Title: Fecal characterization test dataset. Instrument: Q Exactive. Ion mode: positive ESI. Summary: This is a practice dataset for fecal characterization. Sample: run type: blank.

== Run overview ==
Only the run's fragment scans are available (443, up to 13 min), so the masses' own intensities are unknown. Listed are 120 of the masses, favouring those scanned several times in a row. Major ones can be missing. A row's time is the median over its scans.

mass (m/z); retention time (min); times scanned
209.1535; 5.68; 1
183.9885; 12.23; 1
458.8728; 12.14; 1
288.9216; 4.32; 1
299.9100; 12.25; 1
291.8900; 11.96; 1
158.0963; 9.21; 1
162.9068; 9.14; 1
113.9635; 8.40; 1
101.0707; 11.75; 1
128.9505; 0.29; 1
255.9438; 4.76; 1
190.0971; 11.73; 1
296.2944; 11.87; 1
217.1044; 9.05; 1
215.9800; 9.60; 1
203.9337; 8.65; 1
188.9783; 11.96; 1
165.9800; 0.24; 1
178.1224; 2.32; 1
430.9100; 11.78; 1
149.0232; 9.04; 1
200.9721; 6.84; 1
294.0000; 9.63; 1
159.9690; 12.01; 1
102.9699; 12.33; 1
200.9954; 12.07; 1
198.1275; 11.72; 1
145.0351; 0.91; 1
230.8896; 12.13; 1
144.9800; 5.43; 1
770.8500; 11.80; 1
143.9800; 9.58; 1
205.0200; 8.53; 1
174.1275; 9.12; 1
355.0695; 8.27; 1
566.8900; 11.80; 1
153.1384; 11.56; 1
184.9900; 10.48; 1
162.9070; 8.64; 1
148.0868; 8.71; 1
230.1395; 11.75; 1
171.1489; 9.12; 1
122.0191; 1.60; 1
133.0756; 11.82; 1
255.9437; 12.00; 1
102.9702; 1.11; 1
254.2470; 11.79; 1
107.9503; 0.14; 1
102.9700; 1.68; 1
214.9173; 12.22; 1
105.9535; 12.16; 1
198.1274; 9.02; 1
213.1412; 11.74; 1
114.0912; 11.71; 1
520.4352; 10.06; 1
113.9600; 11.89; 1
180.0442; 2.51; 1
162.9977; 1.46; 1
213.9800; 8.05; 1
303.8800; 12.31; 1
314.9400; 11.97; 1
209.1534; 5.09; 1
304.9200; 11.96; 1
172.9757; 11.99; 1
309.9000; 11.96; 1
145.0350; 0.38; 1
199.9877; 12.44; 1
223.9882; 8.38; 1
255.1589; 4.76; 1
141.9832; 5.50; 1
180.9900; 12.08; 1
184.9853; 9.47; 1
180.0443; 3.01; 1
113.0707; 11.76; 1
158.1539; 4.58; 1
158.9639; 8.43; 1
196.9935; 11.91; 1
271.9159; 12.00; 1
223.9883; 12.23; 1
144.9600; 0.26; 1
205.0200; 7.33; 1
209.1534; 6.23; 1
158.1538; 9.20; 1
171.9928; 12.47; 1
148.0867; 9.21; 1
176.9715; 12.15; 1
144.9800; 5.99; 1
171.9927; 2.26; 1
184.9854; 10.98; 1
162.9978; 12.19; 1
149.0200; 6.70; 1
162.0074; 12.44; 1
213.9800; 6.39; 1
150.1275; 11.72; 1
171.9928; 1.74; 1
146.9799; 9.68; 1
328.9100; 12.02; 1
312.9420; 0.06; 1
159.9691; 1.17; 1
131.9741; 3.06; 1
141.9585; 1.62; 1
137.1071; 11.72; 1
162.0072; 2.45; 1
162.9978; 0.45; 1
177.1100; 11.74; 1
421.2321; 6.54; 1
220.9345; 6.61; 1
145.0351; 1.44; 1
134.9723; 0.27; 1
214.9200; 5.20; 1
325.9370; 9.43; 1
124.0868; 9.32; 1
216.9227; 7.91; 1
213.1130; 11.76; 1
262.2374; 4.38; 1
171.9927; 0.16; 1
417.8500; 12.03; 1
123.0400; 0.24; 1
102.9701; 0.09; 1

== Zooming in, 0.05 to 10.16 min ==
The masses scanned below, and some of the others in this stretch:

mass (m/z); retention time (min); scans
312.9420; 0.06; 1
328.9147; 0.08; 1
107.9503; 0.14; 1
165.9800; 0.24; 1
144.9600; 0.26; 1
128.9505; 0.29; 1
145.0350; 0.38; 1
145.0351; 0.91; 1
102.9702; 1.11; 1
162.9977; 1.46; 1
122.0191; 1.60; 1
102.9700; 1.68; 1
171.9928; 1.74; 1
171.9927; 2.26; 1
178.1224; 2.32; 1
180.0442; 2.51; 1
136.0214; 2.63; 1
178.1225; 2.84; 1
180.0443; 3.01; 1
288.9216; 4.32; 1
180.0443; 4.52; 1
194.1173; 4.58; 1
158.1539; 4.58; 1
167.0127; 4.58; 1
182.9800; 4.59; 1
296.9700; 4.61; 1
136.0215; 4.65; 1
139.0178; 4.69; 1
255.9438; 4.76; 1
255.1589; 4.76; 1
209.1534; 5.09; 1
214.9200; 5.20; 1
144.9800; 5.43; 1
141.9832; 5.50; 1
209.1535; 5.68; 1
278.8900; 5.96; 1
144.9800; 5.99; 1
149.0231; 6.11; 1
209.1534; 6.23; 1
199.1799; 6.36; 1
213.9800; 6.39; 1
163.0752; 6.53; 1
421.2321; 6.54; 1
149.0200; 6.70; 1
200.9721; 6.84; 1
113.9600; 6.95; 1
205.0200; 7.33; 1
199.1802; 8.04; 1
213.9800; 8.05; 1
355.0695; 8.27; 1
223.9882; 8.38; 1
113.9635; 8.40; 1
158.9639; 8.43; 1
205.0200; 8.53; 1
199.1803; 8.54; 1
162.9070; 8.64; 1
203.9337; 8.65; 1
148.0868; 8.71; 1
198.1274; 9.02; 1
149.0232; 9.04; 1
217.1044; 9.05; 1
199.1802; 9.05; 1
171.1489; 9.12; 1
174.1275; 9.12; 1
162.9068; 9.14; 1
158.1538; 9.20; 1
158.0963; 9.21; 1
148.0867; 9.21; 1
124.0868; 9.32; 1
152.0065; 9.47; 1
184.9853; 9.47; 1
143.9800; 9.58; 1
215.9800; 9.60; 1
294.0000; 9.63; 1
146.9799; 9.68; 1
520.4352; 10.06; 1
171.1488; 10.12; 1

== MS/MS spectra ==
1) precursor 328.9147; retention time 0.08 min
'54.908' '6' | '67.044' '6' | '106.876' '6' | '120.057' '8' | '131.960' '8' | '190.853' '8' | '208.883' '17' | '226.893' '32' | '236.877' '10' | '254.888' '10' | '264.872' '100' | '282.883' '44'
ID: Reads as inorganic or metal-containing ion.

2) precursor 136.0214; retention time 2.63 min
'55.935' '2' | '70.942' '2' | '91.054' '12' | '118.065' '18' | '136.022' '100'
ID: Ion formula probably C7H6NS+.

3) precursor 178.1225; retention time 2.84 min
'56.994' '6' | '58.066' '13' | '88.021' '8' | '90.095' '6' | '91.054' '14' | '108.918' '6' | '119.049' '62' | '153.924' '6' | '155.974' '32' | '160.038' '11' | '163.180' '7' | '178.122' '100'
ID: Ion formula C11H16NO+; adduct and structure open.
Candidates for C11H16NO [M]+, with the chance of each:
- trimethyl(phenacyl)azanium, C[N+](C)(C)CC(=O)c1ccccc1, p=23%
- (3-formylphenyl)methyl-trimethylazanium, C[N+](C)(C)Cc1cccc(C=O)c1, p=18%
- (2-formylphenyl)methyl-trimethylazanium, C[N+](C)(C)Cc1ccccc1C=O, p=17%
- (4-formylphenyl)methyl-trimethylazanium, C[N+](C)(C)Cc1ccc(C=O)cc1, p=4%
- other, p=38%
Assigned peaks:
- m/z 178.122 precursor
- m/z 119.049 C8H7O+
- m/z 91.054 C7H7+
- m/z 58.066 C3H8N+

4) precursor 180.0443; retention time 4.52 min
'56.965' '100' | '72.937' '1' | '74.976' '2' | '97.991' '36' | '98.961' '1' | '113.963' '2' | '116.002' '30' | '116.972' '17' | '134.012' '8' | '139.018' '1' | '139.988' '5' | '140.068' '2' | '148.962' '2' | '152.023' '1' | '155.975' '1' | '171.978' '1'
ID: Probably not a sample metabolite as such: calcium adduct ion, CaC6H10N3O+.

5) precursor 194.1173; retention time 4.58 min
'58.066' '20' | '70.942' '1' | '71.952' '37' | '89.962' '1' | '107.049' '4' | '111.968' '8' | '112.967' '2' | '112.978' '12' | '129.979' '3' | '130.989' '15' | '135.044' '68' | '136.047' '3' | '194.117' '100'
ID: Ion C11H16NO2+, likely [M]+ of C11H16NO2; structure open.
Candidates for C11H16NO2 [M]+, with the chance of each:
- (4-carboxyphenyl)methyl-trimethylazanium, C[N+](C)(C)Cc1ccc(C(=O)O)cc1, p=48%
- (3-carboxyphenyl)methyl-trimethylazanium, C[N+](C)(C)Cc1cccc(C(=O)O)c1, p=3%
- other, p=49%
Assigned peaks:
- m/z 194.117 precursor
- m/z 135.044 C8H7O2+
- m/z 107.049 C7H7O+
- m/z 58.066 C3H8N+

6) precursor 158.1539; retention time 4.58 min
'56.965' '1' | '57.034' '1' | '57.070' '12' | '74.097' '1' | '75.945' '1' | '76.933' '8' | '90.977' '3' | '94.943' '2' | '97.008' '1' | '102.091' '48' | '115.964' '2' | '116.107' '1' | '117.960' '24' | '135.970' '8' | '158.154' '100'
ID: Ion C9H20NO+, likely [M+H]+ of C9H19NO; structure open.
Assigned peaks:
- m/z 158.154 precursor
- m/z 102.091 C5H12NO+
- m/z 57.070 C4H9+

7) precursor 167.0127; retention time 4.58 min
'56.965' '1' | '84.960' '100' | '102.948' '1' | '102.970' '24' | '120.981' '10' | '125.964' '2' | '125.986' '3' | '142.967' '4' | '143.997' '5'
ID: Reads as inorganic or metal-containing ion.

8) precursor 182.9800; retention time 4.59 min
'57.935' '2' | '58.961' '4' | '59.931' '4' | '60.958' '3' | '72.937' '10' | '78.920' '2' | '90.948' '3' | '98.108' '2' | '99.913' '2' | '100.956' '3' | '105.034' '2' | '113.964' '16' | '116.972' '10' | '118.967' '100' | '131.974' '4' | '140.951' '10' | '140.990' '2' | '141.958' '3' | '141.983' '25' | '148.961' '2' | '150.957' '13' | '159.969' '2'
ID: Reads as inorganic or metal-containing ion.

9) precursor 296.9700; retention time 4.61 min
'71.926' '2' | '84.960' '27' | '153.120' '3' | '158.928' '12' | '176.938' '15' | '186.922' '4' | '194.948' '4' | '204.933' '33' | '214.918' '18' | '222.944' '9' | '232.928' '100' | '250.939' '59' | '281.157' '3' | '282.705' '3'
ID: Reads as inorganic or metal-containing ion.

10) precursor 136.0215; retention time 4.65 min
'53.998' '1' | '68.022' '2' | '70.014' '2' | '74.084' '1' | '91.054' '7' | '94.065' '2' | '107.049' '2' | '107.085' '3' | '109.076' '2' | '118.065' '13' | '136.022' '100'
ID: Ion formula probably C7H6NS+. This spectrum alone may not be enough to confirm it.

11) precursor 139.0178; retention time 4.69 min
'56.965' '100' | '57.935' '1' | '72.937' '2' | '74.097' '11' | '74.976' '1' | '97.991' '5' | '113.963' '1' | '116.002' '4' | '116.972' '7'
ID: Reads as inorganic or metal-containing ion.

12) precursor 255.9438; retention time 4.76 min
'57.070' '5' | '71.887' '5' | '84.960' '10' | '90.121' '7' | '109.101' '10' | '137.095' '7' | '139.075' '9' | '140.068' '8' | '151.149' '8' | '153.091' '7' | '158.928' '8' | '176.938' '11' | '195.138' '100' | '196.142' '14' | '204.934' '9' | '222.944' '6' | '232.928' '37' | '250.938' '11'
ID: Reads as inorganic or metal-containing ion.

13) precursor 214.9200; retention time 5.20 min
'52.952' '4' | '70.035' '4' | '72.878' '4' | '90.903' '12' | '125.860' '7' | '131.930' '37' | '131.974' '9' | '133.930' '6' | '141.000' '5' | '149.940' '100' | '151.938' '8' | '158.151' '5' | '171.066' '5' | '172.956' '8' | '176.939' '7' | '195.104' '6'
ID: Reads as inorganic or metal-containing ion.

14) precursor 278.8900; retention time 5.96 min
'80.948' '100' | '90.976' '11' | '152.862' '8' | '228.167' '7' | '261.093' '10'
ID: Reads as inorganic or metal-containing ion.

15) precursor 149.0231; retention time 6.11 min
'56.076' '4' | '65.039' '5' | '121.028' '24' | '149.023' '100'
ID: Ion formula C8H5O3+; adduct and structure open.
Assigned peaks:
- m/z 149.023 precursor
- m/z 121.028 C7H5O2+
- m/z 65.039 C5H5+

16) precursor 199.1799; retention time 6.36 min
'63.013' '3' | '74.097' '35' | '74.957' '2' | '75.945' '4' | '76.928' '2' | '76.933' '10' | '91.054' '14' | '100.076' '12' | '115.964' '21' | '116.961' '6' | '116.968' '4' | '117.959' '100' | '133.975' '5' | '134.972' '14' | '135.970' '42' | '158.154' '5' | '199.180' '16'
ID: Ion C11H23N2O+, likely [M+H]+ of C11H22N2O; structure open. Some main peaks are unassigned, so the spectrum may be mixed.

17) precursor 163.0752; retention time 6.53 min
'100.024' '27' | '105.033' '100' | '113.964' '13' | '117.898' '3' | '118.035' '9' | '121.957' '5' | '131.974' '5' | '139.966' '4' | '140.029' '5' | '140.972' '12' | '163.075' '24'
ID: Ion formula C10H11O2+; adduct and structure open.
Assigned peaks:
- m/z 163.075 precursor
- m/z 105.033 C7H5O+

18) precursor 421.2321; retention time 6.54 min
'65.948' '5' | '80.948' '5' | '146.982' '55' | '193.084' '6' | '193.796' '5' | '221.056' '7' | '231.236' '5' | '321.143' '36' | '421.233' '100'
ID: Ion C18H39NaO7P+, likely [M+Na]+ of C18H39O7P; structure open. Likely class: Organic phosphoric acids and derivatives.
Candidates for C18H39O7P [M+Na]+, with the chance of each:
- Tri(butoxyethyl)phosphate, CCCCOCCOP(=O)(OCCOCCCC)OCCOCCCC, p=17%
- other, p=83%
Assigned peaks:
- m/z 421.233 precursor
- m/z 321.143 C12H27NaO6P+
- m/z 221.056 C6H15NaO5P+
- m/z 146.982 C2H5NaO4P+

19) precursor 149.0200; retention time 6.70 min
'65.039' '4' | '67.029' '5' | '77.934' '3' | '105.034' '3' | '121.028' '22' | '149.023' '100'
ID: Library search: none. No formula scored well.

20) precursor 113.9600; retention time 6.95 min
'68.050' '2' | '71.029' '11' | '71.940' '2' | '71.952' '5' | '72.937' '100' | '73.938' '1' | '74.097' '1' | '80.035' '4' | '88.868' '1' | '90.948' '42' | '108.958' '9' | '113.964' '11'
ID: Reads as inorganic or metal-containing ion.

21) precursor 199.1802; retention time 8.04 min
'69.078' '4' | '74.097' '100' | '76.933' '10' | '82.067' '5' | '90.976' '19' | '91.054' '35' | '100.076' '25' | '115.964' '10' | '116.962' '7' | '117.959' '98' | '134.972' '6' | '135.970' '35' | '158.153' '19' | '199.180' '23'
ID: Ion C11H23N2O+, likely [M+H]+ of C11H22N2O; structure open. Likely class: Organic carbonic acids and derivatives.
Candidates for C11H22N2O [M+H]+, with the chance of each:
- 3-cyclohexyl-1,1-diethylurea, CCN(CC)C(=O)NC1CCCCC1, p=38%
- other, p=62%
Assigned peaks:
- m/z 199.180 precursor
- m/z 158.153 C9H20NO+
- m/z 100.076 C5H10NO+
- m/z 91.054 C7H7+
- m/z 74.097 C4H12N+

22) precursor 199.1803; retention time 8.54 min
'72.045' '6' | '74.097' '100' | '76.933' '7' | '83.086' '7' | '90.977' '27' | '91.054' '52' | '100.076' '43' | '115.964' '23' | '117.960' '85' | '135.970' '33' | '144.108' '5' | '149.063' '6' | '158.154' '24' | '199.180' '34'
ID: Ion C11H23N2O+, likely [M+H]+ of C11H22N2O; structure open.
Candidates for C11H22N2O [M+H]+, with the chance of each:
- 3-cyclohexyl-1,1-diethylurea, CCN(CC)C(=O)NC1CCCCC1, p=38%
- other, p=62%
Assigned peaks:
- m/z 199.180 precursor
- m/z 158.154 C9H20NO+
- m/z 100.076 C5H10NO+
- m/z 91.054 C7H7+
- m/z 83.086 C6H11+
- m/z 74.097 C4H12N+
- m/z 72.045 C3H6NO+

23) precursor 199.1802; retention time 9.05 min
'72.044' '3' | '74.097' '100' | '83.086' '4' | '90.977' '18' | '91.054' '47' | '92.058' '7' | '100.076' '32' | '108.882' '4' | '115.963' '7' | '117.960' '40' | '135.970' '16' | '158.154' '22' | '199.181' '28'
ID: Ion C11H23N2O+, likely [M+H]+ of C11H22N2O; structure open.
Candidates for C11H22N2O [M+H]+, with the chance of each:
- 3-cyclohexyl-1,1-diethylurea, CCN(CC)C(=O)NC1CCCCC1, p=38%
- other, p=62%
Assigned peaks:
- m/z 199.181 precursor
- m/z 158.154 C9H20NO+
- m/z 100.076 C5H10NO+
- m/z 91.054 C7H7+
- m/z 83.086 C6H11+
- m/z 74.097 C4H12N+

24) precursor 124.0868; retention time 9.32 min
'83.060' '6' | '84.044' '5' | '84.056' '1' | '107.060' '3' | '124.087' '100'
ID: Ion formula C6H10N3+; adduct and structure open.
Assigned peaks:
- m/z 124.087 precursor
- m/z 107.060 C6H7N2+
- m/z 84.056 C3H6N3+
- m/z 83.060 C4H7N2+

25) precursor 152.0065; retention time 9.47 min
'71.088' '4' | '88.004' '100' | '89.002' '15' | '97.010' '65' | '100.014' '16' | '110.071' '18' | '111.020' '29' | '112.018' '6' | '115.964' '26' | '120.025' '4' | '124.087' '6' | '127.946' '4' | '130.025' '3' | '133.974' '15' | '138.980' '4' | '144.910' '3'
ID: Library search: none. No formula scored well.

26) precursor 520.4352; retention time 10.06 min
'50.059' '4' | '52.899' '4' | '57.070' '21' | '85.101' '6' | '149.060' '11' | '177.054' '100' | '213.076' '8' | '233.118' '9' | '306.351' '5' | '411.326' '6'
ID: Ion C32H58NO4+, likely [M+NH4]+ of C32H54O4; structure open.
Assigned peaks:
- m/z 233.118 C14H17O3+
- m/z 177.054 C10H9O3+
- m/z 149.060 C9H9O2+
- m/z 85.101 C6H13+
- m/z 57.070 C4H9+

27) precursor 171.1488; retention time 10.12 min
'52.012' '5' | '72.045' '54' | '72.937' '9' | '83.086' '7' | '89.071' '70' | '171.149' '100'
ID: Ion C9H19N2O+, likely [M+H]+ of C9H18N2O; structure open.
Candidates for C9H18N2O [M+H]+, with the chance of each:
- 3-Cyclohexyl-1,1-dimethylurea, CN(C)C(=O)NC1CCCCC1, p=42%
- other, p=58%
Assigned peaks:
- m/z 171.149 precursor
- m/z 89.071 C3H9N2O+
- m/z 83.086 C6H11+
- m/z 72.045 C3H6NO+

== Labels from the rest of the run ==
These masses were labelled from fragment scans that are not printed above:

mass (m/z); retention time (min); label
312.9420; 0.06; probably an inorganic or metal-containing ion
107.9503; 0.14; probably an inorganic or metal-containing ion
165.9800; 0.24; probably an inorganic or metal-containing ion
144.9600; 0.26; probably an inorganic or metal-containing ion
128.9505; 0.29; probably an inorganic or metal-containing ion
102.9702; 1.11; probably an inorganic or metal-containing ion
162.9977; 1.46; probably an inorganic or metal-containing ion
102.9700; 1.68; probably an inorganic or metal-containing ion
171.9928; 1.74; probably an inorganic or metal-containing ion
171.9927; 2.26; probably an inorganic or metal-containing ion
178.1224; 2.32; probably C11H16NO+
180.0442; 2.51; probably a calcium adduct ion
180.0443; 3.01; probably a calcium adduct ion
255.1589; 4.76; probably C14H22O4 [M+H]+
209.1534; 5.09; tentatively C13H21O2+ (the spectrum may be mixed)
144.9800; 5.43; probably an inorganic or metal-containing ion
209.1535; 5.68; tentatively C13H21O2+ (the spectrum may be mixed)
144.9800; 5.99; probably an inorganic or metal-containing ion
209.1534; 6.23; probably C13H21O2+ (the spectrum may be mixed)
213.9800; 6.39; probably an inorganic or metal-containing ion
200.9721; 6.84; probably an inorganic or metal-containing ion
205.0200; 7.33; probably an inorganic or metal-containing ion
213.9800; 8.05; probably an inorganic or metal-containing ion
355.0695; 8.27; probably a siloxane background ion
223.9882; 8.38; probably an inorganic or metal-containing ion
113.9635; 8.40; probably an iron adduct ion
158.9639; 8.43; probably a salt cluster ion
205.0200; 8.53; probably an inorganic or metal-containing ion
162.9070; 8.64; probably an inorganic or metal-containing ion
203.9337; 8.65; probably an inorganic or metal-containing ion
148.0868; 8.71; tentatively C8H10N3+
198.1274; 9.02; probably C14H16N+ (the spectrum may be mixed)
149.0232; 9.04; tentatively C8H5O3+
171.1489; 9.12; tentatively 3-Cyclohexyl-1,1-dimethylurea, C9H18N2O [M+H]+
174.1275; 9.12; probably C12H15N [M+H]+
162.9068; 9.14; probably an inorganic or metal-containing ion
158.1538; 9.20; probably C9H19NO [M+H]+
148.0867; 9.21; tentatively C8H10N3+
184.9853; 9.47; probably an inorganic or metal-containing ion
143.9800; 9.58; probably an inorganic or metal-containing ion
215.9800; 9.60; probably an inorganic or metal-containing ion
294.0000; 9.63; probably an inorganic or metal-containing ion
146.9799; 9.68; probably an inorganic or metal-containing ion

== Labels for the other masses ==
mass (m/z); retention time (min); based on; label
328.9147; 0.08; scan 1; probably an inorganic or metal-containing ion
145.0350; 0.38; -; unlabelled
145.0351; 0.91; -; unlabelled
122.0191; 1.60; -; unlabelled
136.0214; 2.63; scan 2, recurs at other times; tentatively C7H6NS+ (perhaps background, or a peak's tail)
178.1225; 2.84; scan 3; C11H16NO+
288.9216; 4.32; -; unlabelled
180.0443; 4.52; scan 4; probably a calcium adduct ion
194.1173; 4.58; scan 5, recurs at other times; probably C11H16NO2 [M]+ (perhaps background, or a peak's tail)
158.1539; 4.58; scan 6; probably C9H19NO [M+H]+
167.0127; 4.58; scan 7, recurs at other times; probably an inorganic or metal-containing ion (perhaps background, or a peak's tail)
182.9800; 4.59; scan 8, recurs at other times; probably an inorganic or metal-containing ion (perhaps background, or a peak's tail)
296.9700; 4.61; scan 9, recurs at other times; probably an inorganic or metal-containing ion (perhaps background, or a peak's tail)
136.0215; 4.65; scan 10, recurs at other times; tentatively C7H6NS+ (perhaps background, or a peak's tail)
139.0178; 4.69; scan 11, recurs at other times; probably an inorganic or metal-containing ion (perhaps background, or a peak's tail)
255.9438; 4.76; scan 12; probably an inorganic or metal-containing ion
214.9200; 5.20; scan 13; probably an inorganic or metal-containing ion
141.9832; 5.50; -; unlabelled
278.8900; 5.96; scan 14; probably an inorganic or metal-containing ion
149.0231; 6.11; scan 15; C8H5O3+
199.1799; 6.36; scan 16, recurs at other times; probably C11H22N2O [M+H]+ (the spectrum may be mixed) (perhaps background, or a peak's tail)
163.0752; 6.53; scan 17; C10H11O2+
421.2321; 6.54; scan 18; probably C18H39O7P [M+Na]+
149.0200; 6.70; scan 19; unlabelled
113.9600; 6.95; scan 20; probably an inorganic or metal-containing ion
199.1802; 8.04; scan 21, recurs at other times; probably C11H22N2O [M+H]+ (perhaps background, or a peak's tail)
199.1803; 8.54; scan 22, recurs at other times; probably C11H22N2O [M+H]+ (perhaps background, or a peak's tail)
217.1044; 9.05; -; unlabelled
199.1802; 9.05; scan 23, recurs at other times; probably C11H22N2O [M+H]+ (perhaps background, or a peak's tail)
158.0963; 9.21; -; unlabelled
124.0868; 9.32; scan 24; C6H10N3+
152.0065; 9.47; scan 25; unlabelled
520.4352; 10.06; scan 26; probably C32H54O4 [M+NH4]+
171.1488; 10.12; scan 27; probably C9H18N2O [M+H]+